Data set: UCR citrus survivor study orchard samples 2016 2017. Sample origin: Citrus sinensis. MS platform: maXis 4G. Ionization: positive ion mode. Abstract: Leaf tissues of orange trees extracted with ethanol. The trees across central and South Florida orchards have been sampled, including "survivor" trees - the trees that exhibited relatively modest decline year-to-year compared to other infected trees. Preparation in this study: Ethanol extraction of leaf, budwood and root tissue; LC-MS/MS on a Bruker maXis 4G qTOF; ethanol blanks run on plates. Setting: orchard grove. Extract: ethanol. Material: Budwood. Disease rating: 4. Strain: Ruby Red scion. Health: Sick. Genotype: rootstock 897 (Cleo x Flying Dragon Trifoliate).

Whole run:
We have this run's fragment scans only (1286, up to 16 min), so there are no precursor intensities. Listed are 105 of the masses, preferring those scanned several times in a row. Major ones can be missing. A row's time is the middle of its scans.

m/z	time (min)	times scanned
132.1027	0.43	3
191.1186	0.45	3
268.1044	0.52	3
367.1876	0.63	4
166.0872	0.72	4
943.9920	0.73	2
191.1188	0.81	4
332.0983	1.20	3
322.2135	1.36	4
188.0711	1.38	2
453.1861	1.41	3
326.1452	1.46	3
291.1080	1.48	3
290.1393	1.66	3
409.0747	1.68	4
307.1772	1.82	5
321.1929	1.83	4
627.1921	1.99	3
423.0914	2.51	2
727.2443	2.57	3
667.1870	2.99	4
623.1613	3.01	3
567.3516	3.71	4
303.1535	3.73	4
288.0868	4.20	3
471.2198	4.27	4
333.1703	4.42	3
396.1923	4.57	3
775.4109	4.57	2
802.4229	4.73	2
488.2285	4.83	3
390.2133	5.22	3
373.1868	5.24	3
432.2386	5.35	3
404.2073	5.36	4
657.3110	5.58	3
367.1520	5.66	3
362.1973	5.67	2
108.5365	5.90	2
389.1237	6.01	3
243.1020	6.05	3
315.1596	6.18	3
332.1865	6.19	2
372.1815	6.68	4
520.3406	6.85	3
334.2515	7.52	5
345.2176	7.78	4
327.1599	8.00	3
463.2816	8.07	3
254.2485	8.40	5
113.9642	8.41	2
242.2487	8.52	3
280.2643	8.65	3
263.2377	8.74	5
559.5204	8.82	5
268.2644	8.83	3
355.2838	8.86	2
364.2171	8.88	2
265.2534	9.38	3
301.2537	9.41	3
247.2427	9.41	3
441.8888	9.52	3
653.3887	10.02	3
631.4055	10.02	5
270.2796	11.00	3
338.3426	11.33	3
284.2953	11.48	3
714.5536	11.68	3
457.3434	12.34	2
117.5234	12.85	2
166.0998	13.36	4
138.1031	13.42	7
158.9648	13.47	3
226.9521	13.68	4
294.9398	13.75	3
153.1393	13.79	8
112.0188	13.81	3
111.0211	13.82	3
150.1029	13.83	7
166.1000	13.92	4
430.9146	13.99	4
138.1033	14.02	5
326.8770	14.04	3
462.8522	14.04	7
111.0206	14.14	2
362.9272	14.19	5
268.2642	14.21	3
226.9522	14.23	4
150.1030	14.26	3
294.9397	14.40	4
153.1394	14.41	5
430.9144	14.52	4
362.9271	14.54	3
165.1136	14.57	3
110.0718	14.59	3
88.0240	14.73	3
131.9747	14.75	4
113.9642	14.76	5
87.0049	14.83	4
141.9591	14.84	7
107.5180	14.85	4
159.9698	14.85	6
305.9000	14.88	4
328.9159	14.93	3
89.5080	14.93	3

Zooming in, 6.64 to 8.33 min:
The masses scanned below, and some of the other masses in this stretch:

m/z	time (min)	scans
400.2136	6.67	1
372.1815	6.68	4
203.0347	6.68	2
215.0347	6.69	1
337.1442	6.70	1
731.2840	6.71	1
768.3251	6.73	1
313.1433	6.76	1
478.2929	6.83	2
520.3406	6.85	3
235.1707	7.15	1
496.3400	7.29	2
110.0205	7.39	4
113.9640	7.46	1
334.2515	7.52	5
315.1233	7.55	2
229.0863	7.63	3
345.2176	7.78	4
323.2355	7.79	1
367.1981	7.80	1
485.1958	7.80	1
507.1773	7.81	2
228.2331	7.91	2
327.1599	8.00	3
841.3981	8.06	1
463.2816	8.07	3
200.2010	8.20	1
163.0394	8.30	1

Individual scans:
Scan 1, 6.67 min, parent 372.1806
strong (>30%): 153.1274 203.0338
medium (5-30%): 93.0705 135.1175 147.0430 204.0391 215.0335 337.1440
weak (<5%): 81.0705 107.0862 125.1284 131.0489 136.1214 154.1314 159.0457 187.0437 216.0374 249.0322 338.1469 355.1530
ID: Likely formula C21H22O5 ([M+NH4]+, ion C21H26NO5+). (p = 0.99).
Structure candidates for C21H22O5 [M+NH4]+, most likely first:
  Epoxybergamottin, CC(=CCOc1c2ccoc2cc2oc(=O)ccc12)CCC1OC1(C)C (0.17)
  other (0.83)
Peak formulas, by exact mass:
  m/z 337.1440 C21H21O4+ (H2O + NH3 lost)
  m/z 215.0335 C12H7O4+ (C9H19NO lost)
  m/z 203.0338 C11H7O4+ (C10H19NO lost)
  m/z 153.1274 C10H17O+
  m/z 147.0430 C9H7O2+
  m/z 135.1175 C10H15+
  m/z 93.0705 C7H9+

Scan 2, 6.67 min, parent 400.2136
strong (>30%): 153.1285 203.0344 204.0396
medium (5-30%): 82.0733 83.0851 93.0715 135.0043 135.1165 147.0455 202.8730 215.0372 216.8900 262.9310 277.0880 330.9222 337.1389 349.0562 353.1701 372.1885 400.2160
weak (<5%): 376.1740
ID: The ion is C23H30NO5+. (p = 0.93).
Peak formulas, by exact mass:
  m/z 400.2160 C23H30NO5+ precursor
  m/z 203.0344 C11H7O4+ (C12H23NO lost)
  m/z 153.1285 C10H17O+
  m/z 135.1165 C10H15+
  m/z 83.0851 C6H11+

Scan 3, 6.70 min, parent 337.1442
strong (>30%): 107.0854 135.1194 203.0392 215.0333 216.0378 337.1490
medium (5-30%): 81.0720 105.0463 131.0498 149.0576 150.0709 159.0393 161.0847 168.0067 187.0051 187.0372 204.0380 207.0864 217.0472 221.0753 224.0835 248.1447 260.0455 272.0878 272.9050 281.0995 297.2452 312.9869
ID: Best ion formula, uncertain: C21H21O4+. A better scan would help confirm this.

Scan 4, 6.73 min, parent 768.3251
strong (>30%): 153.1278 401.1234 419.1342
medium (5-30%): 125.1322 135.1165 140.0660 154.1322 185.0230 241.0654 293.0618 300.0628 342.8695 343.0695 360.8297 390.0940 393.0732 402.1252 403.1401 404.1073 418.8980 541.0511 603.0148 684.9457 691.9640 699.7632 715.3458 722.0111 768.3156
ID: Small ions: 135.1165 C10H15+, 125.1322 C9H17+.

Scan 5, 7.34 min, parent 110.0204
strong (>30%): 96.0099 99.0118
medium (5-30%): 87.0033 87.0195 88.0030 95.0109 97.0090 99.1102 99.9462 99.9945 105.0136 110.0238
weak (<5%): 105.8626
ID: Reads as inorganic or metal-containing ion. A better scan would help confirm this. (p = 0.90)

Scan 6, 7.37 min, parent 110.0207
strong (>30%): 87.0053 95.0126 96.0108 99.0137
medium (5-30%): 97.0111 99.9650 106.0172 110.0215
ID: Reads as inorganic or metal-containing ion. A better scan would help confirm this. (p = 0.90)

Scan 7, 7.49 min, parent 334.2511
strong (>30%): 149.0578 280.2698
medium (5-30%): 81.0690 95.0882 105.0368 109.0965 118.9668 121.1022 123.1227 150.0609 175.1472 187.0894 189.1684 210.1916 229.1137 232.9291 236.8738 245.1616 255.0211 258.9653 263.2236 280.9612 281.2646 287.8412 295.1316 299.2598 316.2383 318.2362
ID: Neutral losses: H2O to 316.2383. Small ions: 121.1022 C9H13+.

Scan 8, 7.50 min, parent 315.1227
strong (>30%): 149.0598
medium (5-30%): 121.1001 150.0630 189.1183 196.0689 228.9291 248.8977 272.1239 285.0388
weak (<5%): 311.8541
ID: Best ion formula, uncertain: C18H19O5+. (p = 0.72).
Structure candidates for C18H18O5 [M+H]+, most likely first:
  Diethylene glycol dibenzoate, O=C(OCCOCCOC(=O)c1ccccc1)c1ccccc1 (0.20)
  other (0.80)
Peak formulas, by exact mass:
  m/z 149.0598 C9H9O2+ (C9H10O3 lost)
  m/z 121.1001 C9H13+ (C9H6O5 lost)

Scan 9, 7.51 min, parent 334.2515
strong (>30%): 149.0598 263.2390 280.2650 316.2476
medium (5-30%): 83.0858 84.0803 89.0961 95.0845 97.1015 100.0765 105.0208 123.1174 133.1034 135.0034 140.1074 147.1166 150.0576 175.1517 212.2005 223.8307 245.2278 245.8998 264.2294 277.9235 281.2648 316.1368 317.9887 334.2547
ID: Small ions: 147.1166 C11H15+, 123.1174 C9H15+, 100.0765 C5H10NO+, 97.1015 C7H13+, 89.0961 C5H13O+, 84.0803 C5H10N+, 83.0858 C6H11+.

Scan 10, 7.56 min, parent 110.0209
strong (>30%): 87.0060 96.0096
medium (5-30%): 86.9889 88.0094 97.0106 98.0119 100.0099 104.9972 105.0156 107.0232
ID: Reads as inorganic or metal-containing ion. A better scan would help confirm this. (p = 0.90)

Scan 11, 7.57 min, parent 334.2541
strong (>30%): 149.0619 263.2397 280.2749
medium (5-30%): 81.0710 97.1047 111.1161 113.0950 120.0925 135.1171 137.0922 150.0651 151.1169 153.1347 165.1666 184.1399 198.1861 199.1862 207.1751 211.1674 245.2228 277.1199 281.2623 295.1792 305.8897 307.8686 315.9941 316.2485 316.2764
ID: Small ions: 135.1171 C10H15+, 111.1161 C8H15+, 81.0710 C6H9+.

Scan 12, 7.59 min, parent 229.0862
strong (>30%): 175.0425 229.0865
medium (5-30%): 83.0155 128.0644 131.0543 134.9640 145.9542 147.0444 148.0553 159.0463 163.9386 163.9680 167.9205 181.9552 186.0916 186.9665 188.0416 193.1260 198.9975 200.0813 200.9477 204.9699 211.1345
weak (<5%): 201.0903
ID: The ion is C14H13O3+. A better scan would help confirm this. Much of the strong signal is not assigned to this ion.

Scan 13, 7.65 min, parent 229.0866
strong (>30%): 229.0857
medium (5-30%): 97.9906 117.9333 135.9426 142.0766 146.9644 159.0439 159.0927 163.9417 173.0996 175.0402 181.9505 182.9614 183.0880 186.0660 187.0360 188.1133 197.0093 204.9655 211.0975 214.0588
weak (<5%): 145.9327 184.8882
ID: The ion is C14H13O3+. A better scan would help confirm this.

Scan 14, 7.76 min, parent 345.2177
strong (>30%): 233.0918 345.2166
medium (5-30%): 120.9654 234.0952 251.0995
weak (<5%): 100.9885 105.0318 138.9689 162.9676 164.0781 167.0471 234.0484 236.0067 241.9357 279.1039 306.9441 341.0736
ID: Tentatively Bis(2-ethylhexyl) phosphate, CCCCC(CC)COP(=O)(O)OCC(CC)CCCC or a related isomer (C16H35O4P, [M+Na]+).

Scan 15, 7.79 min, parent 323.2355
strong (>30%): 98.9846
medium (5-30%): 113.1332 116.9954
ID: Comes out with scan 14, and together they fit one molecule, C16H35O4P, as [M+Na]+ there and [M+H]+ here. [M+H]+ of C16H35O4P; best candidate, uncertain: Bis(2-ethylhexyl) phosphate, CCCCC(CC)COP(=O)(O)OCC(CC)CCCC. (p = 0.62). Class: Organic phosphoric acids and derivatives.
Structure candidates for C16H35O4P [M+H]+, most likely first:
  Bis(2-ethylhexyl) phosphate, CCCCC(CC)COP(=O)(O)OCC(CC)CCCC (0.62)
  other (0.38)
Peak formulas, by exact mass:
  m/z 113.1332 C8H17+
  m/z 98.9846 H4O4P+

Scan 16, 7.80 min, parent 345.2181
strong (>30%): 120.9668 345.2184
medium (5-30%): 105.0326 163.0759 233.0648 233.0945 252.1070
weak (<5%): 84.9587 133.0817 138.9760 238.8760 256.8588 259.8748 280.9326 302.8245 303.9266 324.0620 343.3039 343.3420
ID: Best ion formula, uncertain: C16H35NaO4P+.

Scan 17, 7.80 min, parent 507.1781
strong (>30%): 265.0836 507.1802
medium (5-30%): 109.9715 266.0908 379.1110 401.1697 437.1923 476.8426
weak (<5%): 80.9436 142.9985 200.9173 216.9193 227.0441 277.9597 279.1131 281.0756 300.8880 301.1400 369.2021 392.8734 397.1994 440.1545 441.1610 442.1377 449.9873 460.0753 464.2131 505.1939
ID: Best ion formula, uncertain: C30H28NaO6+. A better scan would help confirm this. (p = 0.84).
Peak formulas, by exact mass:
  m/z 507.1802 C30H28NaO6+ precursor
  m/z 281.0756 C15H14NaO4+
  m/z 142.9985 C5H3O5+

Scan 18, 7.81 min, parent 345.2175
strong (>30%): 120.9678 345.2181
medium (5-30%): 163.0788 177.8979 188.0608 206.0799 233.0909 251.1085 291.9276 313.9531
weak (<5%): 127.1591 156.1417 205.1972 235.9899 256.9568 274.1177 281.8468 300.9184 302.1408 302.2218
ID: Best ion formula, uncertain: C16H35NaO4P+.

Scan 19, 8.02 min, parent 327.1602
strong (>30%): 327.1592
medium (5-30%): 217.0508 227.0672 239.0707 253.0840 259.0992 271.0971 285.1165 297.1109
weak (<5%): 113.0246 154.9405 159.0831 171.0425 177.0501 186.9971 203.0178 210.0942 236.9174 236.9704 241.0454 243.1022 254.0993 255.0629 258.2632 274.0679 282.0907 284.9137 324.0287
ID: Best ion formula, uncertain: C20H23O4+.

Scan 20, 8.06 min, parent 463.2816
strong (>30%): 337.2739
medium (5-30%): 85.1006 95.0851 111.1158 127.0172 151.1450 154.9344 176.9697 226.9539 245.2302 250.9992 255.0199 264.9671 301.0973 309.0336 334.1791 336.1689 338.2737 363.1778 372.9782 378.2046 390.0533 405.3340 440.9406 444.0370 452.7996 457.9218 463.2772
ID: Likely CCCCCC=CCC=CCCCCCCCC(=O)OCC(O)COP(=O)(O)OCC or a close isomer (C23H43O7P, [M+H]+). (p = 0.71).
Peak formulas, by exact mass:
  m/z 463.2772 C23H44O7P+ precursor
  m/z 337.2739 C21H37O3+ (C2H7O4P lost)
  m/z 111.1158 C8H15+
  m/z 95.0851 C7H11+
  m/z 85.1006 C6H13+

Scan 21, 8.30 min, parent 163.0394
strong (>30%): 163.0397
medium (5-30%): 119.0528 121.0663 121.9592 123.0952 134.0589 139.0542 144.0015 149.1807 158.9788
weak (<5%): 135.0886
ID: Best ion formula, uncertain: C9H7O3+. A better scan would help confirm this.

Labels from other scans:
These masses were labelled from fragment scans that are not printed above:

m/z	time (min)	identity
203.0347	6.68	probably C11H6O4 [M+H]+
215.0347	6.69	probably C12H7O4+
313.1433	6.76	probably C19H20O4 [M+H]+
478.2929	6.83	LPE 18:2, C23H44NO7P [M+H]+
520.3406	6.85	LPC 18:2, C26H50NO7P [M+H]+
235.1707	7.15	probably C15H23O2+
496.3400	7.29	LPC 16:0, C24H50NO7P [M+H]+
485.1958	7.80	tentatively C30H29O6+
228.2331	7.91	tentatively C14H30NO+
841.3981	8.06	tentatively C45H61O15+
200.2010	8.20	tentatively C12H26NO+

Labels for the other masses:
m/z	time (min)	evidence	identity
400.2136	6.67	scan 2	C23H30NO5+
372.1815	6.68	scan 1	probably C21H22O5 [M+NH4]+
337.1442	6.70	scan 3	tentatively C21H21O4+
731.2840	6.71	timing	probably [2M+Na]+ of the molecule that gives 372.1815 (C21H22O5)
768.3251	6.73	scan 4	unknown
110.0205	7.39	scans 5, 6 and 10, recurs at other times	probably an inorganic or metal-containing ion (perhaps background, or a peak's tail)
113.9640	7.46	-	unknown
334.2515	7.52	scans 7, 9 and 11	unknown
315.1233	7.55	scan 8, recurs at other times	tentatively C18H19O5+ (perhaps background, or a peak's tail)
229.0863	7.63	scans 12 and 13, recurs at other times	probably C14H13O3+ (the spectrum may be mixed) (perhaps background, or a peak's tail)
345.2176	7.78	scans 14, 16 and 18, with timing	probably [M+Na]+ of the molecule that gives 323.2355 (tentatively Bis(2-ethylhexyl) phosphate), usually a lab contaminant
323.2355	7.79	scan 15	tentatively Bis(2-ethylhexyl) phosphate, C16H35O4P [M+H]+, usually a lab contaminant
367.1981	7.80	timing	probably [M+2Na-H]+ of the molecule that gives 323.2355 (tentatively Bis(2-ethylhexyl) phosphate), usually a lab contaminant
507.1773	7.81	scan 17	tentatively C30H28NaO6+
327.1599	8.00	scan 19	tentatively C20H23O4+
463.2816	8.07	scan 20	likely CCCCCC=CCC=CCCCCCCCC(=O)OCC(O)COP(=O)(O)OCC or an isomer, C23H43O7P [M+H]+
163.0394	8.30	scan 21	tentatively C9H7O3+

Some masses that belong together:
- At 6.68 min, 2 masses probably come from one molecule, C21H22O5: 372.1815 [M+NH4]+ and 731.2840 [2M+Na]+.
- At 7.79 min, 3 masses probably come from one molecule, tentatively Bis(2-ethylhexyl) phosphate (C16H35O4P), usually a lab contaminant: 323.2355 [M+H]+, 345.2176 [M+Na]+ and 367.1981 [M+2Na-H]+.